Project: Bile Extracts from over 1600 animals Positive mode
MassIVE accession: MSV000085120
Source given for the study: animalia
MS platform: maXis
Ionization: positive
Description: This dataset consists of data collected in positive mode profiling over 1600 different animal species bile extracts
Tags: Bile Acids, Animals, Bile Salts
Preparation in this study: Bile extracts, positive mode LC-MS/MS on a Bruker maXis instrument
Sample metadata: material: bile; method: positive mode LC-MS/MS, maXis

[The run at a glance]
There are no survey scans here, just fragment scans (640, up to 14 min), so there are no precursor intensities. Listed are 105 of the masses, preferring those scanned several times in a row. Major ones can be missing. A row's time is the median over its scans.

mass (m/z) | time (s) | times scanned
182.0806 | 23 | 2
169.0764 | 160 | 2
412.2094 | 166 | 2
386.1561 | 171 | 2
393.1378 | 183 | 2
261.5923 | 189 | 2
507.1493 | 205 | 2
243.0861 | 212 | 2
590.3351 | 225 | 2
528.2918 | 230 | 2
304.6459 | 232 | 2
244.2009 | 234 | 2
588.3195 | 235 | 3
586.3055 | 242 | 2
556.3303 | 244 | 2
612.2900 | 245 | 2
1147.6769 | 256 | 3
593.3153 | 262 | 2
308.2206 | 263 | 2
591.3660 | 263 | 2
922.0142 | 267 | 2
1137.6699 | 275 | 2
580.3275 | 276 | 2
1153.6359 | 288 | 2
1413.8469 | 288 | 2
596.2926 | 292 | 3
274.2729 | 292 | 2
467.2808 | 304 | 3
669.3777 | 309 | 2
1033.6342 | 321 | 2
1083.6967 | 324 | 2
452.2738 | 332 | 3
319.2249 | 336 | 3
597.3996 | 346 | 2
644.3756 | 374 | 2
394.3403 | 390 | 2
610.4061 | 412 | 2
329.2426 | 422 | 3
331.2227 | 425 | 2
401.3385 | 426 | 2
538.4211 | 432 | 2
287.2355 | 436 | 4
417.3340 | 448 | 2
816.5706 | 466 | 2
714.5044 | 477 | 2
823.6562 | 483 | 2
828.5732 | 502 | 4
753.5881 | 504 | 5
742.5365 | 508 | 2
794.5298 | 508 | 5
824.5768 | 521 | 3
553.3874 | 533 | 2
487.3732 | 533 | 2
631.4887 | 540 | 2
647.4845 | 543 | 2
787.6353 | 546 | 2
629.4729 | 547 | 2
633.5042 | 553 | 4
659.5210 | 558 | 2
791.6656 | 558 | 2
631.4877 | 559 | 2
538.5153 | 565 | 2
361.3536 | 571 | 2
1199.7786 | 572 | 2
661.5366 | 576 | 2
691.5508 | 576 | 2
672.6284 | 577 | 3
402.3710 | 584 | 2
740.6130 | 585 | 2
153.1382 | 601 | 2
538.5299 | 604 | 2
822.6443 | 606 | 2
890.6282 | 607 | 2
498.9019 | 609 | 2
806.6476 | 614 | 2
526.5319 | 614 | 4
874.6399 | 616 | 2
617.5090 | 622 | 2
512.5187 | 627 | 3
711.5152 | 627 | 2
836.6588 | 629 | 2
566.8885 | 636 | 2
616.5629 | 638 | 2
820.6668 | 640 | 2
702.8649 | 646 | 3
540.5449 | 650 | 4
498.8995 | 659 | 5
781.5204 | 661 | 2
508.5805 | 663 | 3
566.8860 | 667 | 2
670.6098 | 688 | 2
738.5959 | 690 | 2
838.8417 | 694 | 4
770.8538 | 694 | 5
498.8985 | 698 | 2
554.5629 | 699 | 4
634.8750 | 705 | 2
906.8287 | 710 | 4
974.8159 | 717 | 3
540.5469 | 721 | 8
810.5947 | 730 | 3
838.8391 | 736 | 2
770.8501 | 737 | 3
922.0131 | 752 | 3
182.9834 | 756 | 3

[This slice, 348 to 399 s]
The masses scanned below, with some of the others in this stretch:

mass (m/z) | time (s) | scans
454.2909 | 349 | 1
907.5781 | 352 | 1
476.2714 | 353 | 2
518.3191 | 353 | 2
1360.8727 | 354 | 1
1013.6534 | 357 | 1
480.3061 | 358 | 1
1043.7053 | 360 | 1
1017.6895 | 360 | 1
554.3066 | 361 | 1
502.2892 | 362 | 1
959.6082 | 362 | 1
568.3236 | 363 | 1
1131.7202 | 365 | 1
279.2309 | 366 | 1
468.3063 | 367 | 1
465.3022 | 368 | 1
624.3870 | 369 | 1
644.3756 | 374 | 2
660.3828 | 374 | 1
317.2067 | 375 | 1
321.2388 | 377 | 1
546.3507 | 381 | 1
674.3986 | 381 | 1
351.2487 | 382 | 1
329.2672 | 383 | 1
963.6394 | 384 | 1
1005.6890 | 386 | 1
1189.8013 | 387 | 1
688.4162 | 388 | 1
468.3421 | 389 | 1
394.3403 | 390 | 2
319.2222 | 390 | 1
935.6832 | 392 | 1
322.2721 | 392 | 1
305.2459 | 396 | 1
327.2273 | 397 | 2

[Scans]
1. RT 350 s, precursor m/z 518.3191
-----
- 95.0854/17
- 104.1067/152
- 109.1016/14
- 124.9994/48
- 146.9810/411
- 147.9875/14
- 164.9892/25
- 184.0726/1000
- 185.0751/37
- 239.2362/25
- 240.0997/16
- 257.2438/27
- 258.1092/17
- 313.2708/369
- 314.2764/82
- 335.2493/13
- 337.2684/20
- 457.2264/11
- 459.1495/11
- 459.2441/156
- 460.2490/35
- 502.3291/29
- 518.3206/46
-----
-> Composition C24H50NNaO7P+; not identified further. Confidence 1.00. Likely class: Glycerophospholipids.
Assigned peaks:
104.1067 = C5H14NO+
146.9810 = C2H5NaO4P+
313.2708 = C19H37O3+
459.2441 = C21H41NaO7P+ (loss of C3H9N)
518.3206 = precursor

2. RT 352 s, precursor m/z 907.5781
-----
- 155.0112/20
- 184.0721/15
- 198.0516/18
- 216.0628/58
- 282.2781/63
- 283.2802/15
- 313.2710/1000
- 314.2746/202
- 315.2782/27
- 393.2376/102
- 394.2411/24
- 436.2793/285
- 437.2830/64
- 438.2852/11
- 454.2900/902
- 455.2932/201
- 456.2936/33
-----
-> Composition C42H89N2O14P2+; not identified further. Confidence 1.00.
Assigned peaks:
282.2781 = C18H36NO+
313.2710 = C19H37O3+

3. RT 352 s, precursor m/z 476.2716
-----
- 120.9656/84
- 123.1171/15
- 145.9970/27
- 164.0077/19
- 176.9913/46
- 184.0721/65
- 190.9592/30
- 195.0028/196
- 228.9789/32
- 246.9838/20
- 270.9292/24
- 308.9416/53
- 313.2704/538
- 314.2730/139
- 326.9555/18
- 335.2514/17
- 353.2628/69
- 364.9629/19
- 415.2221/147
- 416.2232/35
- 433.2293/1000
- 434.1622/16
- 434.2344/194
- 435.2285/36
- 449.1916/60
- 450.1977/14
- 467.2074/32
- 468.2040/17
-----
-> Level 3: C21H44NO7P | [M+Na]+ | LPE 16:0 or isomer.
Assigned peaks:
145.9970 = C2H6NNaO3P+
164.0077 = C2H8NNaO4P+
176.9913 = C3H7NaO5P+
313.2704 = C19H37O3+ (loss of C2H7NNaO4P)
335.2514 = C19H36NaO3+ (loss of C2H8NO4P)
353.2628 = C19H38NaO4+ (loss of C2H6NO3P)
415.2221 = C19H37NaO6P+ (loss of C2H7NO)
433.2293 = C19H39NaO7P+ (loss of C2H5N)

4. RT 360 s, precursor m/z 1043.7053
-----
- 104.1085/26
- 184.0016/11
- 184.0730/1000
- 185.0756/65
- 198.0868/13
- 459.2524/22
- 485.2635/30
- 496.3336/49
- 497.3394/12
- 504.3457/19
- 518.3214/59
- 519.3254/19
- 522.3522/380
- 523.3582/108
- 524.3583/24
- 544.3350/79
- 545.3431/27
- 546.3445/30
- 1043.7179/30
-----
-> Composition C52H105N2O14P2+; not identified further. Confidence 0.90.

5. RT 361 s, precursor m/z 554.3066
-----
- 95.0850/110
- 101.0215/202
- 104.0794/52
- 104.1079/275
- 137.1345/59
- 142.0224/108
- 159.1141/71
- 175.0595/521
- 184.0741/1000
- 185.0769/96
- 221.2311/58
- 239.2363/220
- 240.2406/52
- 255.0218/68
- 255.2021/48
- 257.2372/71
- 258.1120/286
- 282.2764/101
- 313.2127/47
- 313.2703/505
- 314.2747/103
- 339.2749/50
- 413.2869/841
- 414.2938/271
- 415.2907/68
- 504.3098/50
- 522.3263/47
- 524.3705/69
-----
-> Composition C25H49NO10P+; not identified further. Confidence 0.97.
Assigned peaks:
95.0850 = C7H11+
101.0215 = C4H5O3+
104.1079 = C5H14NO+
175.0595 = C7H11O5+
239.2363 = C16H31O+
282.2764 = C18H36NO+
313.2127 = C14H34O5P+
313.2703 = C19H37O3+
413.2869 = C23H41O6+ (loss of C2H8NO4P)
414.2938 = C19H45NO6P+ (loss of C6H4O4)

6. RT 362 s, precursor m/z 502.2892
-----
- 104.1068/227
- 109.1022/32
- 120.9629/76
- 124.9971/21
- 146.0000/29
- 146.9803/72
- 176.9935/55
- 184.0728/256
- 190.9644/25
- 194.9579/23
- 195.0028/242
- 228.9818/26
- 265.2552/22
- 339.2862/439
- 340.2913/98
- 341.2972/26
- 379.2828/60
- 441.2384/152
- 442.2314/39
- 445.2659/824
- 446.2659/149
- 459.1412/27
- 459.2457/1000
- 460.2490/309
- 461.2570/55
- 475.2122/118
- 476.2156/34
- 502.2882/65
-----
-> Likely formula C23H46NO7P ([M+Na]+, ion C23H46NNaO7P+). Confidence 0.97.
Assigned peaks:
104.1068 = C5H14NO+
146.9803 = C2H5NaO4P+
379.2828 = C21H40NaO4+ (loss of C2H6NO3P)
441.2384 = C21H39NaO6P+ (loss of C2H7NO)
459.2457 = C21H41NaO7P+ (loss of C2H5N)
502.2882 = precursor

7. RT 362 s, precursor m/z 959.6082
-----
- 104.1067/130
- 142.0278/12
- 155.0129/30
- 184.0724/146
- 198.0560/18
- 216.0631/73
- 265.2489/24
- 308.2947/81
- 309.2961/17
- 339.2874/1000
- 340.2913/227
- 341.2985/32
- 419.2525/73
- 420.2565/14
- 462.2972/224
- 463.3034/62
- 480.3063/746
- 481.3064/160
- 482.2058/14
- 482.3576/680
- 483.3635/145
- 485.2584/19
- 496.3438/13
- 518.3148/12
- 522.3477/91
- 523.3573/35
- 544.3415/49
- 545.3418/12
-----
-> Comes out with scan 6, and together they fit one molecule, C23H46NO7P, as [M+Na]+ there and [2M+H]+ here. A weak lead: LPE 18:1, C23H46NO7P, [2M+H]+. Another ion of the same compound would help confirm this. Confidence 0.68.
Assigned peaks:
104.1067 = C5H14NO+
308.2947 = C20H38NO+
339.2874 = C21H39O3+

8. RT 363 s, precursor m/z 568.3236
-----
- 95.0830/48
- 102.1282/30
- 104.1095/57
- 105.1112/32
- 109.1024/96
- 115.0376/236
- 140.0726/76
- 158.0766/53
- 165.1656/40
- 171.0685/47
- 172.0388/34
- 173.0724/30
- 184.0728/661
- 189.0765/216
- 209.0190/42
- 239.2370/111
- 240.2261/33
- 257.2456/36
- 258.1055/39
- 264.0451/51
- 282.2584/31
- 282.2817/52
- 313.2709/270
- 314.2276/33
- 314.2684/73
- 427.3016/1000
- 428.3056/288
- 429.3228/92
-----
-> Ion formula probably C26H51NO10P+. Confidence 0.78.
Assigned peaks:
109.1024 = C8H13+
115.0376 = C5H7O3+
189.0765 = C8H13O5+
209.0190 = C6H10O6P+
239.2370 = C16H31O+
313.2709 = C19H37O3+
314.2684 = C18H36NO3+
427.3016 = C24H43O6+ (loss of C2H8NO4P)
429.3228 = C24H45O6+ (loss of C2H6NO4P)

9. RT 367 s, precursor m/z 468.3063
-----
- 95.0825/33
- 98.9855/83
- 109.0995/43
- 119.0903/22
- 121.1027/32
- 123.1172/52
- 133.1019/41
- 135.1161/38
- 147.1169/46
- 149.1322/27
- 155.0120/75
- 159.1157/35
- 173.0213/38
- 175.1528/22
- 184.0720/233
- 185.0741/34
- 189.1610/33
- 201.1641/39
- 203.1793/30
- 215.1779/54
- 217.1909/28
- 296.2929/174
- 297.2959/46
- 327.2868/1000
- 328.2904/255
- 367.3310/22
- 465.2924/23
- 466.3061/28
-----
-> Composition C22H47NO7P+; not identified further. Confidence 1.00. Likely class: Glycerophospholipids.
Assigned peaks:
98.9855 = H4O4P+
109.0995 = C8H13+
123.1172 = C9H15+
133.1019 = C10H13+
147.1169 = C11H15+
215.1779 = C16H23+
296.2929 = C19H38NO+ (loss of C3H9O6P)
327.2868 = C20H39O3+ (loss of C2H8NO4P)

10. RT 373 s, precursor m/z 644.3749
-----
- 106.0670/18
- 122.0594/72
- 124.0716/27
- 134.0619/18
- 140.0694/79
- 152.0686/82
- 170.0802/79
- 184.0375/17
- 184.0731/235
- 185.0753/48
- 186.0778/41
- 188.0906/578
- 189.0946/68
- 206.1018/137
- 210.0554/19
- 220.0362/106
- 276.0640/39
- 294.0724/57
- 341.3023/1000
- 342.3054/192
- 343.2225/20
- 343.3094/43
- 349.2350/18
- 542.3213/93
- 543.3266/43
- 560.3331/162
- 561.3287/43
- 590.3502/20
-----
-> Likely formula C29H58NO12P ([M+H]+, ion C29H59NO12P+). Confidence 0.94. Likely class: Glycerophospholipids.
Assigned peaks:
122.0594 = C7H8NO+
140.0694 = C7H10NO2+
152.0686 = C8H10NO2+
170.0802 = C8H12NO3+
188.0906 = C8H14NO4+
206.1018 = C8H16NO5+
220.0362 = C7H11NO5P+
341.3023 = C21H41O3+
560.3331 = C28H51NO8P+
Candidates for C29H58NO12P [M+H]+, with the chance of each:
CCCCCCCCCCCCCCCCCC(=O)OCC(O)COP(=O)(O)OCCNCC1(O)OCC(O)C(O)C1O, p=32%
CCCCCCCCCCCCCCCCCC(=O)OC(CO)COP(=O)(O)OCCNCC1(O)OCC(O)C(O)C1O, p=17%
none of these, p=51%

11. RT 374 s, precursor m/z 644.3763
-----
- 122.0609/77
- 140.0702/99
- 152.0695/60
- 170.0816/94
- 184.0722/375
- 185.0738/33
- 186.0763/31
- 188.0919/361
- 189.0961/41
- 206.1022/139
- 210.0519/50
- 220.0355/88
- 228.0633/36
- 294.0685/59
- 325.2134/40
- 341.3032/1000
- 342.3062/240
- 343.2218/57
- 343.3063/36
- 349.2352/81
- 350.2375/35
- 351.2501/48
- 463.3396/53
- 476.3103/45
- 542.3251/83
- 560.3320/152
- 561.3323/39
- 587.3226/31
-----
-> Likely formula C29H58NO12P ([M+H]+, ion C29H59NO12P+). Confidence 0.91.
Assigned peaks:
122.0609 = C7H8NO+
140.0702 = C7H10NO2+
152.0695 = C8H10NO2+
170.0816 = C8H12NO3+
188.0919 = C8H14NO4+
206.1022 = C8H16NO5+
210.0519 = C6H13NO5P+
220.0355 = C7H11NO5P+
341.3032 = C21H41O3+
343.2218 = C15H36O6P+
349.2352 = C21H33O4+
351.2501 = C21H35O4+
463.3396 = C28H47O5+
476.3103 = C24H47NO6P+ (loss of C5H12O6)
560.3320 = C28H51NO8P+
Candidates for C29H58NO12P [M+H]+, with the chance of each:
CCCCCCCCCCCCCCCCCC(=O)OCC(O)COP(=O)(O)OCCNCC1(O)OCC(O)C(O)C1O, p=32%
CCCCCCCCCCCCCCCCCC(=O)OC(CO)COP(=O)(O)OCCNCC1(O)OCC(O)C(O)C1O, p=17%
none of these, p=51%

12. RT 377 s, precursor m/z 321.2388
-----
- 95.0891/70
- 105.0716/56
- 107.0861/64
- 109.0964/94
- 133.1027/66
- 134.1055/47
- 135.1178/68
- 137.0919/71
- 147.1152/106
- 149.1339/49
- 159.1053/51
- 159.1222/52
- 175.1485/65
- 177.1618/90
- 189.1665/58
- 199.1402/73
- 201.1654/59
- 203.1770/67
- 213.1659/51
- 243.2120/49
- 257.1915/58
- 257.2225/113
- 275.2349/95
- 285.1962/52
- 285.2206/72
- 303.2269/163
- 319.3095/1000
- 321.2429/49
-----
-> Ion formula probably C20H33O3+. A better scan would help confirm this. Much of the strong signal is not assigned to this ion.

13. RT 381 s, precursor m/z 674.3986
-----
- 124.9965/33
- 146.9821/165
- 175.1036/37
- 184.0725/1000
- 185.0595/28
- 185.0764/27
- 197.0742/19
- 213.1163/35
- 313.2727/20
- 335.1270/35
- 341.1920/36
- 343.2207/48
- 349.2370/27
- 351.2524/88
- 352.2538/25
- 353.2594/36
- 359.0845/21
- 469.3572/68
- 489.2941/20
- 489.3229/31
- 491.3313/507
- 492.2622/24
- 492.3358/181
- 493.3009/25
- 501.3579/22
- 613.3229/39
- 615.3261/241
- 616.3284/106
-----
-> Composition C32H62NNaO10P+; not identified further. Confidence 0.94.
Assigned peaks:
615.3261 = C29H53NaO10P+ (loss of C3H9N)

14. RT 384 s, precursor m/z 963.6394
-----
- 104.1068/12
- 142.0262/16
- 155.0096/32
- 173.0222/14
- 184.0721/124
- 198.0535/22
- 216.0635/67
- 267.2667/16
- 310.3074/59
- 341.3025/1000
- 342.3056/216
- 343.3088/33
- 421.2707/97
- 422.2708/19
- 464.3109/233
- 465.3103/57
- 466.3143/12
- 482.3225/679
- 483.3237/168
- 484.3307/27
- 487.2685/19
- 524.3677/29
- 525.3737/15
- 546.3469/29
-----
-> Composition C46H97N2O14P2+; not identified further. Confidence 0.95.
Assigned peaks:
310.3074 = C20H40NO+
341.3025 = C21H41O3+

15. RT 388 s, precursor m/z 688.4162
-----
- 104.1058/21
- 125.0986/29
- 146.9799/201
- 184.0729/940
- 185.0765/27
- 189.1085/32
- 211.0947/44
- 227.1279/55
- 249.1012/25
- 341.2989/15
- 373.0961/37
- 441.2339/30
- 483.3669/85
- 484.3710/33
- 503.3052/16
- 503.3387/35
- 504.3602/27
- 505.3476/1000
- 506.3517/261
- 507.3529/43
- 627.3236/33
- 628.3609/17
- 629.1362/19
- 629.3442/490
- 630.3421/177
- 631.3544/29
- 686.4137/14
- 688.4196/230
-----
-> Composition C33H64NNaO10P+; not identified further. Confidence 1.00.
Assigned peaks:
227.1279 = C12H19O4+
629.3442 = C30H55NaO10P+ (loss of C3H9N)
630.3421 = C29H54NNaO10P+ (loss of C4H10)

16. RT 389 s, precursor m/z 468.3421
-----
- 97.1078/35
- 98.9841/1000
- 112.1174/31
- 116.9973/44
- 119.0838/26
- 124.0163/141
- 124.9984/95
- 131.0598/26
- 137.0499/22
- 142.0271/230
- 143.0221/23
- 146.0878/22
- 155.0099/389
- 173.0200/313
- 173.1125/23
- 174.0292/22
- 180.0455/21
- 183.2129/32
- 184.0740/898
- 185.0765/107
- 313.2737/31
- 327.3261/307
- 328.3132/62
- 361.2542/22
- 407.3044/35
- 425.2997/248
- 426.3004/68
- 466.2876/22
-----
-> Composition C23H51NO6P+; not identified further. Confidence 1.00.
Assigned peaks:
98.9841 = H4O4P+
124.9984 = C2H6O4P+
155.0099 = C3H8O5P+
173.0200 = C3H10O6P+
327.3261 = C21H43O2+ (loss of C2H8NO4P)
425.2997 = C21H46O6P+ (loss of C2H5N)

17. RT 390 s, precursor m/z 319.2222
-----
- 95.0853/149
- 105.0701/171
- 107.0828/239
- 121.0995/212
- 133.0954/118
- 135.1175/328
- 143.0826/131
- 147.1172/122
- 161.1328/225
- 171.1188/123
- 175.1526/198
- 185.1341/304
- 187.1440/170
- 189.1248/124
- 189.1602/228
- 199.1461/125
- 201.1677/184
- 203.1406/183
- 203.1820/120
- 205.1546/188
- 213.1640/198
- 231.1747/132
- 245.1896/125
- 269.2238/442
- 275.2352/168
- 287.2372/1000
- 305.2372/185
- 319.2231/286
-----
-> Ion formula probably C18H32NaO3+. Another ion of the same compound would help confirm this. Confidence 0.72.
Assigned peaks:
95.0853 = C7H11+
105.0701 = C8H9+
135.1175 = C10H15+ (loss of C8H17NaO3)
147.1172 = C11H15+
161.1328 = C12H17+
189.1248 = C11H18NaO+ (loss of C7H14O2)
203.1406 = C12H20NaO+ (loss of C6H12O2)
205.1546 = C12H22NaO+ (loss of C6H10O2)
213.1640 = C16H21+
231.1747 = C16H23O+
245.1896 = C17H25O+
275.2352 = C17H32NaO+ (loss of CO2)
319.2231 = precursor

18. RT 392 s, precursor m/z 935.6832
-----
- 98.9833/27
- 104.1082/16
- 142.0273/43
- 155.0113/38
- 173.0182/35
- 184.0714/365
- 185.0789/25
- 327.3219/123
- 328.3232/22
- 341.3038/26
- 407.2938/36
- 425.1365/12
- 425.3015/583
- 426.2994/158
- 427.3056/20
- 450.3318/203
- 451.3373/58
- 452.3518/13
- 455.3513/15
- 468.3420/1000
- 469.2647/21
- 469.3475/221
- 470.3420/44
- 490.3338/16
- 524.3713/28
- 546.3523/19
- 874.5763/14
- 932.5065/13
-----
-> Composition C46H101N2O12P2+; not identified further. Confidence 0.98. Likely class: Glycerophospholipids.
Assigned peaks:
327.3219 = C21H43O2+

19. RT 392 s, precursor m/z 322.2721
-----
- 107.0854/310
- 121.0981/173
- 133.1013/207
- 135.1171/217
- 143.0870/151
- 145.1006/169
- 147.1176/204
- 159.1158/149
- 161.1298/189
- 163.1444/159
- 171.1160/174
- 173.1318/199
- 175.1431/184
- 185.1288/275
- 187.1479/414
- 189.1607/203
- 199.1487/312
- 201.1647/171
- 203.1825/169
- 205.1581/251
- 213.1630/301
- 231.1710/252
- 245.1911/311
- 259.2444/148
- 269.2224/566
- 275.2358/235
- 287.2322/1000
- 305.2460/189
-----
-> Composition C20H36NO2+; not identified further.

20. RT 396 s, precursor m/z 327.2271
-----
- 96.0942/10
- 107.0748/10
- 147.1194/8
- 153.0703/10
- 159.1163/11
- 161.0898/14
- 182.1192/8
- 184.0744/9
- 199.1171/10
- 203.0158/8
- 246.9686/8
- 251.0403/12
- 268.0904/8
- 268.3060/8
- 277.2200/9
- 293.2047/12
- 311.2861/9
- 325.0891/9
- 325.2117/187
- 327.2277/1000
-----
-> Composition C20H32NaO2+; not identified further. Another ion of the same compound would help confirm this.

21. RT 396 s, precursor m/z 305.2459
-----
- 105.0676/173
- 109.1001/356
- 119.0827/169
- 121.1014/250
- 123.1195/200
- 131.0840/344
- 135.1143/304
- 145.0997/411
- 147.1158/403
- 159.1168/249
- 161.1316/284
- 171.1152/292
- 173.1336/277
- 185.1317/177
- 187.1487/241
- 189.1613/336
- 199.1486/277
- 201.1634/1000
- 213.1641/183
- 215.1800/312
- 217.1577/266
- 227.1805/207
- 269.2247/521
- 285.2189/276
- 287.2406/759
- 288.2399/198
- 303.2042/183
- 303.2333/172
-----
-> Composition C20H33O2+; not identified further. Confidence 1.00.
Assigned peaks:
109.1001 = C8H13+ (loss of C12H20O2)
121.1014 = C9H13+ (loss of C11H20O2)
131.0840 = C10H11+ (loss of C10H22O2)
145.0997 = C11H13+ (loss of C9H20O2)
147.1158 = C11H15+ (loss of C9H18O2)
159.1168 = C12H15+ (loss of C8H18O2)
161.1316 = C12H17+ (loss of C8H16O2)
173.1336 = C13H17+ (loss of C7H16O2)
187.1487 = C14H19+ (loss of C6H14O2)
189.1613 = C14H21+ (loss of C6H12O2)
201.1634 = C15H21+ (loss of C5H12O2)
215.1800 = C16H23+ (loss of C4H10O2)
217.1577 = C15H21O+ (loss of C5H12O)
227.1805 = C17H23+
269.2247 = C20H29+ (loss of 2 H2O)

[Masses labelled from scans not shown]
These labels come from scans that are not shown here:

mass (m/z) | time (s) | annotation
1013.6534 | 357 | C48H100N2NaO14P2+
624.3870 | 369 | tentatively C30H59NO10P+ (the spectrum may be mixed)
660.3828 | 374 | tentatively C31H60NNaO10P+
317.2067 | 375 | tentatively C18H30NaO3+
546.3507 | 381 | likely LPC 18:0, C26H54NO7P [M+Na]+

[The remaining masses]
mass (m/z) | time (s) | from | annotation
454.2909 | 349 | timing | probably [M+H]+ of the molecule that gives 476.2714 (tentatively LPE 16:0 or an isomer)
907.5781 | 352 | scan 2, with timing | probably [2M+H]+ of the molecule that gives 476.2714 (tentatively LPE 16:0 or an isomer)
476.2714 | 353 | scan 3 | tentatively LPE 16:0 or an isomer, C21H44NO7P [M+Na]+
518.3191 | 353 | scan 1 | C24H50NNaO7P+
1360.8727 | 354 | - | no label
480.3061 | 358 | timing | probably [M+H]+ of the molecule that gives 959.6082 (tentatively LPE 18:1)
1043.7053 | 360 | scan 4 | C52H105N2O14P2+
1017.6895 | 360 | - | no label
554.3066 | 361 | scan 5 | C25H49NO10P+
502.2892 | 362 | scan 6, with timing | probably [M+Na]+ of the molecule that gives 959.6082 (tentatively LPE 18:1)
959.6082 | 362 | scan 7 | tentatively LPE 18:1, C23H46NO7P [2M+H]+
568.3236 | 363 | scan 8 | tentatively C26H51NO10P+
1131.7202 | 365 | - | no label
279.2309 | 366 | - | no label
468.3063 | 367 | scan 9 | C22H47NO7P+
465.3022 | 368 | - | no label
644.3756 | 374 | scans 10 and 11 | probably C29H58NO12P [M+H]+
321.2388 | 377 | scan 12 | tentatively C20H33O3+ (the spectrum may be mixed)
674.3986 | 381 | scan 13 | C32H62NNaO10P+
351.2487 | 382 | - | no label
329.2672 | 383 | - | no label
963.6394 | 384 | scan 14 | C46H97N2O14P2+
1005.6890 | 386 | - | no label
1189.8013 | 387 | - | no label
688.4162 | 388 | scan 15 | C33H64NNaO10P+
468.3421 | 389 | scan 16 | C23H51NO6P+
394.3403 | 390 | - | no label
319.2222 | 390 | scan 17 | tentatively C18H32NaO3+
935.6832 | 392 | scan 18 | C46H101N2O12P2+
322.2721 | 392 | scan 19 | probably C20H36NO2+
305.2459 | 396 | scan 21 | C20H33O2+
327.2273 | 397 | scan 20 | probably C20H32NaO2+

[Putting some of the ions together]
- At 353 s, 3 masses probably come from one molecule, tentatively LPE 16:0 or an isomer (C21H44NO7P): 476.2714 [M+Na]+, 454.2909 [M+H]+ and 907.5781 [2M+H]+.
- At 362 s, 3 masses probably come from one molecule, tentatively LPE 18:1 (C23H46NO7P): 959.6082 [2M+H]+, 480.3061 [M+H]+ and 502.2892 [M+Na]+.